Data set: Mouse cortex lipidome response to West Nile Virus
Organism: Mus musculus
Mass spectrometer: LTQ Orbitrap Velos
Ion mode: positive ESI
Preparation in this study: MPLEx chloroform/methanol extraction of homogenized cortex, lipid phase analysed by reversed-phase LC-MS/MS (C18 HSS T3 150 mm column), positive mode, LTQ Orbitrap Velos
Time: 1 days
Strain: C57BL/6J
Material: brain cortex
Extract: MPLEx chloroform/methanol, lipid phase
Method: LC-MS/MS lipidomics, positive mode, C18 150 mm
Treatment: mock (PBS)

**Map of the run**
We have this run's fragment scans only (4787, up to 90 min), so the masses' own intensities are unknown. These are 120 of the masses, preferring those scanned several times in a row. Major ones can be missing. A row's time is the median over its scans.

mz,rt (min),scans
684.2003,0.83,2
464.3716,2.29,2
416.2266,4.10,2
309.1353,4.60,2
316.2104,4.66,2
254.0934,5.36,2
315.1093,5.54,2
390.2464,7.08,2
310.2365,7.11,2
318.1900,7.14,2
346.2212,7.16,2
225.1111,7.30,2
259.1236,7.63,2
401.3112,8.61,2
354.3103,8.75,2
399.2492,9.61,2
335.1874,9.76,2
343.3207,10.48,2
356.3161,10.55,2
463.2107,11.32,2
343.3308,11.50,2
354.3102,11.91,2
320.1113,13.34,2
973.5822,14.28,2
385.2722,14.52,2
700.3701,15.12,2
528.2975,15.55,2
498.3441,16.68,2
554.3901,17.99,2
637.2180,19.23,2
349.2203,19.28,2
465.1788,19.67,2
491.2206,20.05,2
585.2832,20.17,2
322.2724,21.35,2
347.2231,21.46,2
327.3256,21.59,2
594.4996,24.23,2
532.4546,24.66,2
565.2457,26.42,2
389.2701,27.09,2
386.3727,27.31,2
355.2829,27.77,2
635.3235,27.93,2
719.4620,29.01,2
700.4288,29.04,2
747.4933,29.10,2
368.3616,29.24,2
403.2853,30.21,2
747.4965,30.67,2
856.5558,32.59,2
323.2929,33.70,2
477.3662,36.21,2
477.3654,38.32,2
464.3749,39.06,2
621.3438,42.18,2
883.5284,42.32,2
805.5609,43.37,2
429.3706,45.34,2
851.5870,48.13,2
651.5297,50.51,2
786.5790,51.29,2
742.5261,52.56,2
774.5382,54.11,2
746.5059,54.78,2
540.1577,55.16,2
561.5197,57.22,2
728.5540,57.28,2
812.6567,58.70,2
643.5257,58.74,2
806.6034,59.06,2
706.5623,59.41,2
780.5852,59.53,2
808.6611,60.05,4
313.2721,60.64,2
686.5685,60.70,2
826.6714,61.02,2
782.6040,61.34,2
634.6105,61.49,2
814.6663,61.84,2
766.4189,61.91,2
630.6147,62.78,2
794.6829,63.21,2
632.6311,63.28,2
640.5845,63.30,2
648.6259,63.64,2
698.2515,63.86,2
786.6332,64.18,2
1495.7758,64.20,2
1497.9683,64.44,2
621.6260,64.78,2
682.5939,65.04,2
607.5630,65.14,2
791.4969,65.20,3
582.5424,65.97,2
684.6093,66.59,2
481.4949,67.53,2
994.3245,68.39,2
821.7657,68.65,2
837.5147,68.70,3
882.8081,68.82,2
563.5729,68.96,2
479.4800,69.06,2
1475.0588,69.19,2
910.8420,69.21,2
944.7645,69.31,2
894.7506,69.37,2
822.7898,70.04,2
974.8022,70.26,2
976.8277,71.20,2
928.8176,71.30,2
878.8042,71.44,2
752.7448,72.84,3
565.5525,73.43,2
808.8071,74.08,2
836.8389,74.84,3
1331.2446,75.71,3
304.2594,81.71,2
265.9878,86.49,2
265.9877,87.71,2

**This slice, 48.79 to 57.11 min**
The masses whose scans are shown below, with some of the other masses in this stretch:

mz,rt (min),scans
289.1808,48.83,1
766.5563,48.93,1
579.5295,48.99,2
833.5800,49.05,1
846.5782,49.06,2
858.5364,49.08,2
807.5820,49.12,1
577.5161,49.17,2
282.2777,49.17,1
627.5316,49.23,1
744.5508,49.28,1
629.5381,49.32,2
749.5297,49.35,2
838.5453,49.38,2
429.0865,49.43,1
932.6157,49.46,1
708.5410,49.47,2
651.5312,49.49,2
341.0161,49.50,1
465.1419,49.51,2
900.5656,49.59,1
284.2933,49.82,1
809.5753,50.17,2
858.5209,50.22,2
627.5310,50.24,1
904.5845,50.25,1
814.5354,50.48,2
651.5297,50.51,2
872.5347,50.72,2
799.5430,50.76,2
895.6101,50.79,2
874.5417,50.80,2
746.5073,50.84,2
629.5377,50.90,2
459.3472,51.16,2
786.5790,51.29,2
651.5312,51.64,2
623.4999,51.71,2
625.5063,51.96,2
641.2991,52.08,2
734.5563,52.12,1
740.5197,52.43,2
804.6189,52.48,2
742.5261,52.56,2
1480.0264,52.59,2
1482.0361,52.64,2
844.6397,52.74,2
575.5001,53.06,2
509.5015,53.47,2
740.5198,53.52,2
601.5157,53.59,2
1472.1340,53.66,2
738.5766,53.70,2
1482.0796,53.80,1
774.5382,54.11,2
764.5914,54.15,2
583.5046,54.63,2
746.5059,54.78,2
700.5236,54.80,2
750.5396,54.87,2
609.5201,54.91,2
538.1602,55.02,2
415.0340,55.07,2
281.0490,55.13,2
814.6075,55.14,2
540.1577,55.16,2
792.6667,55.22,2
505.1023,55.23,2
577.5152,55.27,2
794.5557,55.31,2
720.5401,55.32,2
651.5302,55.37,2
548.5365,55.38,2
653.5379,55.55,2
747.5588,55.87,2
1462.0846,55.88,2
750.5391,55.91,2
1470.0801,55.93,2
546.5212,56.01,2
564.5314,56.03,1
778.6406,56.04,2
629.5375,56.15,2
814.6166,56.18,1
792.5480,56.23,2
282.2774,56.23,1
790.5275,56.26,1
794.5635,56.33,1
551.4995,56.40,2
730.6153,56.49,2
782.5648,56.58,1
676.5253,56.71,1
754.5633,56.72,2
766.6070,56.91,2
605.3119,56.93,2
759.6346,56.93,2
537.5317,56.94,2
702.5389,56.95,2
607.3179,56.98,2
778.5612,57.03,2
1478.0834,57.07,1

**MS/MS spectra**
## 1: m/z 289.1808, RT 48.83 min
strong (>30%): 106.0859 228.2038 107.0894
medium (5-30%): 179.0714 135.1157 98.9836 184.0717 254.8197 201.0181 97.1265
Unassigned.

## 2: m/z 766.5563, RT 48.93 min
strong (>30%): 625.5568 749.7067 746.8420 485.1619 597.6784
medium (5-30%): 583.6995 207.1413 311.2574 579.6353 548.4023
Ion formula probably C40H81NO10P+.

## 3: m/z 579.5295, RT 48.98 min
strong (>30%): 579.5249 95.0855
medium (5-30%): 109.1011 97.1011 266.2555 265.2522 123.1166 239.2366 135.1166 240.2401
By mass alone: 135.1166 C10H15+, 123.1166 C9H15+, 109.1011 C8H13+, 97.1011 C7H13+, 95.0855 C7H11+. Ranked ion formulas (unconfirmed): C37H71O4+ 0.16.

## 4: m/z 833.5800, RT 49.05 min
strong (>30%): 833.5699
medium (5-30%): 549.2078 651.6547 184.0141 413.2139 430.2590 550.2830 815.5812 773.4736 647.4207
Ion formula probably C47H82N2O8P+. This scan alone may not settle the call.

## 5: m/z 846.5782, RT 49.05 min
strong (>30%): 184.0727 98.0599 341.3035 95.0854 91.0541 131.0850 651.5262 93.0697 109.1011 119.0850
By mass alone: 131.0850 C10H11+, 119.0850 C9H11+, 109.1011 C8H13+, 98.0599 C5H8NO+, 95.0854 C7H11+, 93.0697 C7H9+, 91.0541 C7H7+. Often a marker: 91.0541 (benzyl or tropylium); isomers are possible.

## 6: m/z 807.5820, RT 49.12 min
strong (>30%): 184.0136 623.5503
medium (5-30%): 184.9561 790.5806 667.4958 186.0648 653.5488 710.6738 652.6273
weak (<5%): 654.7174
Ion formula probably C42H84N2O10P+. This ion alone may not settle the call. (p = 0.65)

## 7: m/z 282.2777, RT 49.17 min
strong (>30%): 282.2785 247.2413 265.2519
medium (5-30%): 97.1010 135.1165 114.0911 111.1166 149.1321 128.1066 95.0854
A weak lead: FA 18:1 amide, C18H35NO, [M+H]+. (p = 0.50).
Fragment ions:
- 282.2785 = C18H36NO+ (precursor)
- 265.2519 = C18H33O+ loss of NH3
- 247.2413 = C18H31+ loss of H2O + NH3
- 149.1321 = C11H17+
- 135.1165 = C10H15+
- 128.1066 = C7H14NO+
- 114.0911 = C6H12NO+
- 111.1166 = C8H15+
- 97.1010 = C7H13+
- 95.0854 = C7H11+

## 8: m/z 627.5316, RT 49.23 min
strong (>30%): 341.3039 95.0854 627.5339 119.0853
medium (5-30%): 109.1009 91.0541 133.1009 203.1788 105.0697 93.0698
Ion formula probably C41H71O4+.
Fragment ions:
- 627.5339 = C41H71O4+ (precursor)
- 341.3039 = C21H41O3+
- 203.1788 = C15H23+
- 133.1009 = C10H13+
- 119.0853 = C9H11+
- 109.1009 = C8H13+
- 105.0697 = C8H9+
- 95.0854 = C7H11+
- 93.0698 = C7H9+
- 91.0541 = C7H7+

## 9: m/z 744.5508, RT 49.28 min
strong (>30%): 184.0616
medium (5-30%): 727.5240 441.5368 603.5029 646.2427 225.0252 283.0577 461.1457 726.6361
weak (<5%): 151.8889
Ion formula probably C41H79NO8P+. This scan alone may not settle the call.

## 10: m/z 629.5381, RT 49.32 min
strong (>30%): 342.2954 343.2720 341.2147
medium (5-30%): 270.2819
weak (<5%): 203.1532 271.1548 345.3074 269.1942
Ion formula probably C41H71O4+. What was isolated is the M+2 isotope of that ion.

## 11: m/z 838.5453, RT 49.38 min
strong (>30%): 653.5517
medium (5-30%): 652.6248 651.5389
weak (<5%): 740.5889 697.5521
Ion formula probably C46H79NO10P+. What was isolated is the M+2 isotope of that ion. (p = 0.82)

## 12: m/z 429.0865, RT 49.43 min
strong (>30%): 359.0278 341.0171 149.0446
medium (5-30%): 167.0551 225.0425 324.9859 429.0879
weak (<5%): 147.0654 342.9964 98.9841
Likely siloxane background ion. (p = 0.95)

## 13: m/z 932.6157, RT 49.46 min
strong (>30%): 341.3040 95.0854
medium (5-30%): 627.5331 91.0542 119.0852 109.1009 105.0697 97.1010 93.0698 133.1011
By mass alone: 133.1011 C10H13+, 119.0852 C9H11+, 109.1009 C8H13+, 105.0697 C8H9+, 97.1010 C7H13+, 95.0854 C7H11+, 93.0698 C7H9+, 91.0542 C7H7+. Often a marker: 91.0542 (benzyl or tropylium); isomers are possible.

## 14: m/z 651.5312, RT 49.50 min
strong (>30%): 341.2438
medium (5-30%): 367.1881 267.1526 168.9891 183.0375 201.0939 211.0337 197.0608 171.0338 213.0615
Ion formula C43H71O4+; adduct and structure open. This scan alone may not settle the call. Some main peaks are unassigned, so the spectrum may be mixed.

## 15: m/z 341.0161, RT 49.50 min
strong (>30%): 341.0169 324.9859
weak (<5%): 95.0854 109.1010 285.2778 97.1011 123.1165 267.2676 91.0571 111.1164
By mass alone: 109.1010 C8H13+, 95.0854 C7H11+.

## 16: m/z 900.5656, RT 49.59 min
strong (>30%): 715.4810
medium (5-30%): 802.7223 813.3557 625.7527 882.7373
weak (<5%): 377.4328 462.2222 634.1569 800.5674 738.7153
Ion formula probably C49H84NNaO10P+. This ion alone may not settle the call. (p = 0.75).
Fragment ions:
- 715.4810 = C46H68O4P+

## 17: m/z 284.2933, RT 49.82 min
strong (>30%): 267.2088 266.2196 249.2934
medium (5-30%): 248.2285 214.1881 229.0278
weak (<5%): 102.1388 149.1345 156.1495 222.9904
Ion formula probably C18H38NO+.

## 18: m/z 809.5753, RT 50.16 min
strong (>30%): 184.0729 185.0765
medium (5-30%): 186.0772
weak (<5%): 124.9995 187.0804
A weak lead: PE 40:6, C45H78NO8P, [M+NH4]+. This scan alone may not settle the call. (p = 0.63).
Fragment ions:
- 184.0729 = C5H15NO4P+

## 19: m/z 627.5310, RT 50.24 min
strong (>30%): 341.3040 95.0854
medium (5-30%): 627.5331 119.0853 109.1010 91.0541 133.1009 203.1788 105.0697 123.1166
Ion formula probably C41H71O4+.
Fragment ions:
- 627.5331 = C41H71O4+ (precursor)
- 341.3040 = C21H41O3+
- 203.1788 = C15H23+
- 133.1009 = C10H13+
- 123.1166 = C9H15+
- 119.0853 = C9H11+
- 109.1010 = C8H13+
- 105.0697 = C8H9+
- 95.0854 = C7H11+
- 91.0541 = C7H7+

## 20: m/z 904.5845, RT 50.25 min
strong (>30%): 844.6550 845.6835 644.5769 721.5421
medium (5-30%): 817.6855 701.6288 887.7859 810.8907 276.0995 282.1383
Ion formula probably C47H87NO13P+. This ion alone may not settle the call. Some main peaks are unassigned, so the spectrum may be mixed.

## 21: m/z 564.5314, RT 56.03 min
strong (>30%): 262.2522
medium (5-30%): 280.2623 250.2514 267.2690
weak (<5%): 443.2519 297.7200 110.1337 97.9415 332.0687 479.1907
A weak lead: Cer 36:2;O2, C36H69NO3, [M+H]+. (p = 0.63).
Fragment ions:
- 280.2623 = C18H34NO+
- 267.2690 = C18H35O+
- 262.2522 = C18H32N+
- 250.2514 = C17H32N+

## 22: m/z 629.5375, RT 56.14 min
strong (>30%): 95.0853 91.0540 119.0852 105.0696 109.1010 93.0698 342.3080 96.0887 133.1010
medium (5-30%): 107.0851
By mass alone: 133.1010 C10H13+, 119.0852 C9H11+, 109.1010 C8H13+, 107.0851 C8H11+, 105.0696 C8H9+, 95.0853 C7H11+, 93.0698 C7H9+, 91.0540 C7H7+. Often a marker: 91.0540 (benzyl or tropylium); isomers are possible.

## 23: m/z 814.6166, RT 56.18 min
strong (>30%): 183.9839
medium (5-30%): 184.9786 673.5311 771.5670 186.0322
Ion formula probably C46H87NO8P+. What was isolated is the M+2 isotope of that ion.

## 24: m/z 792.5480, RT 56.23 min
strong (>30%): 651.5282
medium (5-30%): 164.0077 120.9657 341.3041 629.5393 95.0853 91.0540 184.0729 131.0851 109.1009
Ion formula C45H79NO8P+; adduct and structure open.

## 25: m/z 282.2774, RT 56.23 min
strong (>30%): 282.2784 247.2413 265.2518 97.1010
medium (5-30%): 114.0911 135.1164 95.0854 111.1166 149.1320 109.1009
A weak lead: FA 18:1 amide, C18H35NO, [M+H]+. (p = 0.53).
Fragment ions:
- 282.2784 = C18H36NO+ (precursor)
- 265.2518 = C18H33O+ loss of NH3
- 247.2413 = C18H31+ loss of H2O + NH3
- 149.1320 = C11H17+
- 135.1164 = C10H15+
- 114.0911 = C6H12NO+
- 111.1166 = C8H15+
- 109.1009 = C8H13+
- 97.1010 = C7H13+
- 95.0854 = C7H11+

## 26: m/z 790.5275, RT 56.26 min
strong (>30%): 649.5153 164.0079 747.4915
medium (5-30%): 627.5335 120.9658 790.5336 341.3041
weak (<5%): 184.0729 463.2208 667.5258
Ion C43H78NNaO8P+, likely [M+Na]+ of C43H78NO8P; structure open. (p = 0.82).
Fragment ions:
- 790.5336 = C43H78NNaO8P+ (precursor)
- 747.4915 = C41H73NaO8P+ loss of C2H5N
- 649.5153 = C41H70NaO4+
- 341.3041 = C21H41O3+
- 164.0079 = C2H8NNaO4P+

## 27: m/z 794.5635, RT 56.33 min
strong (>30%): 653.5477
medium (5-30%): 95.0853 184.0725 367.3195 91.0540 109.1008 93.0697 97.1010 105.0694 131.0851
Ion formula C45H81NO8P+; adduct and structure open.

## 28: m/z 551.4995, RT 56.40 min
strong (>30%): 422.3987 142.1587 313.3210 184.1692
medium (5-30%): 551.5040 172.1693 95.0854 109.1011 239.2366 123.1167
Ion formula probably C35H67O4+. This scan alone may not settle the call. Some main peaks are unassigned, so the spectrum may be mixed.

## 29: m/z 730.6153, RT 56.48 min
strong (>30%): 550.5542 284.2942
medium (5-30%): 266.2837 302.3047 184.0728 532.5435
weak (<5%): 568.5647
Likely the lipid HexCer 36:0;O2 (C42H83NO8, [M+H]+). (p = 0.79).
Fragment ions:
- 550.5542 = C36H72NO2+
- 532.5435 = C36H70NO+
- 302.3047 = C18H40NO2+
- 284.2942 = C18H38NO+
- 266.2837 = C18H36N+

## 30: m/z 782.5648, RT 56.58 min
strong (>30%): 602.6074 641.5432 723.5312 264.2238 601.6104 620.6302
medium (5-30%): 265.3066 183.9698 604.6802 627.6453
Ion formula probably C44H81NO8P+. Some main peaks are unassigned, so the spectrum may be mixed.

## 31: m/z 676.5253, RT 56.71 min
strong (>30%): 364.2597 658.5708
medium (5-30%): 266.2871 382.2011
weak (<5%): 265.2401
Likely the lipid PE O-32:1 (C37H74NO7P, [M+H]+). (p = 0.81).
Fragment ions:
- 364.2597 = C18H39NO4P+

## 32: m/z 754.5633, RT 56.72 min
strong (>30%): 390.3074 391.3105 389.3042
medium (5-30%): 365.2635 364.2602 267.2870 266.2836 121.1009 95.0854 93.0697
By mass alone: 121.1009 C9H13+, 95.0854 C7H11+, 93.0697 C7H9+.

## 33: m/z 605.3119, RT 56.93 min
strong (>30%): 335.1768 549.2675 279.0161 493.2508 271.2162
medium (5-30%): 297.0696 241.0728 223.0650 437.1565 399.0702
Ion formula C33H51O6P2+; adduct and structure open. This scan alone may not settle the call.

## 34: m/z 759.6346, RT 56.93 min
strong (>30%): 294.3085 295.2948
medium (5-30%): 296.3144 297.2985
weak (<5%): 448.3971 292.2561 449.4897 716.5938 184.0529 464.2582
Ion formula C43H88N2O6P+; adduct and structure open. This scan alone may not settle the call. Some main peaks are unassigned, so the spectrum may be mixed.

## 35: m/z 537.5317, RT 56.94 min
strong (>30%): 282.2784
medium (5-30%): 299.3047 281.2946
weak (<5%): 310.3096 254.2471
[M+H]+ of C34H68N2O2; a weak lead is N-[2-(hexadecanoylamino)ethyl]hexadecanamide, CCCCCCCCCCCCCCCC(=O)NCCNC(=O)CCCCCCCCCCCCCCC or something close to it. (p = 0.57). Likely class: Fatty Acyls.
Fragment ions:
- 310.3096 = C20H40NO+
- 299.3047 = C18H39N2O+
- 282.2784 = C18H36NO+
- 281.2946 = C18H37N2+
- 254.2471 = C16H32NO+

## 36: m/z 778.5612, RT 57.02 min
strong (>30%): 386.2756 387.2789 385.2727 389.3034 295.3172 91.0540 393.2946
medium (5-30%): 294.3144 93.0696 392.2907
By mass alone: 93.0696 C7H9+, 91.0540 C7H7+. Often a marker: 91.0540 (benzyl or tropylium); isomers are possible.

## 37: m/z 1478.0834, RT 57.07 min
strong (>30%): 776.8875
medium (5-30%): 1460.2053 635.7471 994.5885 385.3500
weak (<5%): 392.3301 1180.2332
Ion formula probably C82H156N2NaO14P2+. This ion alone may not settle the call. Some main peaks are unassigned, so the spectrum may be mixed.

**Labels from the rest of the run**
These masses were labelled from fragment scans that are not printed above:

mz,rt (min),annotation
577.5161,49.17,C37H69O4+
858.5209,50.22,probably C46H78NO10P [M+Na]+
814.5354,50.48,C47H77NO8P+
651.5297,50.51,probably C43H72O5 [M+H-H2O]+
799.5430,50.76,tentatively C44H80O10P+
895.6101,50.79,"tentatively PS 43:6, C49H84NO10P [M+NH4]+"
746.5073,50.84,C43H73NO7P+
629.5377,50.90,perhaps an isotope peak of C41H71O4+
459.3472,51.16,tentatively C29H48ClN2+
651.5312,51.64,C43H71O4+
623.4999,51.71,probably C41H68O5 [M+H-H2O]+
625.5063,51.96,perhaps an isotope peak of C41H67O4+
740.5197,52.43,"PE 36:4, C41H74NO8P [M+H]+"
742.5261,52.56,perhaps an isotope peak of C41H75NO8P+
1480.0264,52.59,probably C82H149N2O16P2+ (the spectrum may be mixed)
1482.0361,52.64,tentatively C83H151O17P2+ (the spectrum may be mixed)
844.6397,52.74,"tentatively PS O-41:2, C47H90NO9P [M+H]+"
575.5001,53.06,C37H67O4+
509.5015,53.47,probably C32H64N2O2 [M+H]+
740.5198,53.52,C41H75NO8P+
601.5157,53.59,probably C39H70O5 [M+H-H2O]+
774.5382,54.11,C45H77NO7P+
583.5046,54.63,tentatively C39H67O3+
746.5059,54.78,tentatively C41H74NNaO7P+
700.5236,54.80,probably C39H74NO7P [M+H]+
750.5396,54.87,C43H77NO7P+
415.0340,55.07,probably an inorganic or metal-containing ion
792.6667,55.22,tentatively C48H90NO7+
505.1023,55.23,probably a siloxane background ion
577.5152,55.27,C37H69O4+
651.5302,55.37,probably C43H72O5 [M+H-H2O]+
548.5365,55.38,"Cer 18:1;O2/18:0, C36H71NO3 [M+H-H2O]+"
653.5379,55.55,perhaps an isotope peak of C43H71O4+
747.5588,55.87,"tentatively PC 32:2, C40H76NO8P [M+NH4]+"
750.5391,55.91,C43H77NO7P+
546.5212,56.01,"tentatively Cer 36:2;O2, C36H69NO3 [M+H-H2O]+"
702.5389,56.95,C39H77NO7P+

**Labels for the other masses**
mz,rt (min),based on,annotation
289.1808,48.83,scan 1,unknown
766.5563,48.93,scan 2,tentatively C40H81NO10P+
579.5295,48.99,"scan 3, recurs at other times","unknown (perhaps background, or a peak's tail)"
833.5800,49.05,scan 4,tentatively C47H82N2O8P+
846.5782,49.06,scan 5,unknown
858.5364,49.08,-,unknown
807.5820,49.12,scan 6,tentatively C42H84N2O10P+
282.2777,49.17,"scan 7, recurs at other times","tentatively FA 18:1 amide, C18H35NO [M+H]+, usually a lab contaminant (perhaps background, or a peak's tail)"
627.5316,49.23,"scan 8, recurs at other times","tentatively C41H71O4+ (perhaps background, or a peak's tail)"
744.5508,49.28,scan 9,tentatively C41H79NO8P+
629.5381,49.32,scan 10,perhaps an isotope peak of C41H71O4+
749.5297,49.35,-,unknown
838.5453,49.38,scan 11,perhaps an isotope peak of C46H79NO10P+
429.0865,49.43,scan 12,probably a siloxane background ion
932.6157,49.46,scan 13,unknown
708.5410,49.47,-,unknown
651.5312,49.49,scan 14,probably C43H71O4+ (the spectrum may be mixed)
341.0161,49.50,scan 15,unknown
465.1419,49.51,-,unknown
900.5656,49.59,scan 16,tentatively C49H84NNaO10P+
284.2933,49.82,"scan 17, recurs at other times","tentatively C18H38NO+ (perhaps background, or a peak's tail)"
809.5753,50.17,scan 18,"tentatively PE 40:6, C45H78NO8P [M+NH4]+"
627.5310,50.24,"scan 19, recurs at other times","tentatively C41H71O4+ (perhaps background, or a peak's tail)"
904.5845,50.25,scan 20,tentatively C47H87NO13P+ (the spectrum may be mixed)
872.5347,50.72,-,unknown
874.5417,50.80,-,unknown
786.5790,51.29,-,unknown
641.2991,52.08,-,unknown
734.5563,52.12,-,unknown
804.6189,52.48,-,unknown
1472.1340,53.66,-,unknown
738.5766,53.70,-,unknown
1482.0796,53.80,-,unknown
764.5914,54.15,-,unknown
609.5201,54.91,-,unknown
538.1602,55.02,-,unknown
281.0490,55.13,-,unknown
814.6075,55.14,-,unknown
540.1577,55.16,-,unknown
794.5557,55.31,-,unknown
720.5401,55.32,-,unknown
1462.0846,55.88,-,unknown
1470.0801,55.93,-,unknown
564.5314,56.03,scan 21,"tentatively Cer 36:2;O2, C36H69NO3 [M+H]+"
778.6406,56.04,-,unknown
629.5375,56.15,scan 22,unknown
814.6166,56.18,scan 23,perhaps an isotope peak of C46H87NO8P+
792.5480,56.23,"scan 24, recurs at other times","probably C45H79NO8P+ (perhaps background, or a peak's tail)"
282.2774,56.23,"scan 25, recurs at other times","tentatively FA 18:1 amide, C18H35NO [M+H]+, usually a lab contaminant (perhaps background, or a peak's tail)"
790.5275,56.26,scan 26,probably C43H78NO8P [M+Na]+
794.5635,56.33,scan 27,probably C45H81NO8P+
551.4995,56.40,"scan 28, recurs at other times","tentatively C35H67O4+ (the spectrum may be mixed) (perhaps background, or a peak's tail)"
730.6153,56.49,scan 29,"likely HexCer 36:0;O2, C42H83NO8 [M+H]+"
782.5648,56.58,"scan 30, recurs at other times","tentatively C44H81NO8P+ (the spectrum may be mixed) (perhaps background, or a peak's tail)"
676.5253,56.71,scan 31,"likely PE O-32:1, C37H74NO7P [M+H]+"
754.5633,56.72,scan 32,unknown
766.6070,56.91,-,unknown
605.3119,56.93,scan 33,probably C33H51O6P2+
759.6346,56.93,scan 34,probably C43H88N2O6P+ (the spectrum may be mixed)
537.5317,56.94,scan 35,"tentatively N-[2-(hexadecanoylamino)ethyl]hexadecanamide or an isomer, C34H68N2O2 [M+H]+, usually a lab contaminant"
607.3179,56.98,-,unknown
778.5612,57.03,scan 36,unknown
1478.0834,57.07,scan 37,tentatively C82H156N2NaO14P2+ (the spectrum may be mixed)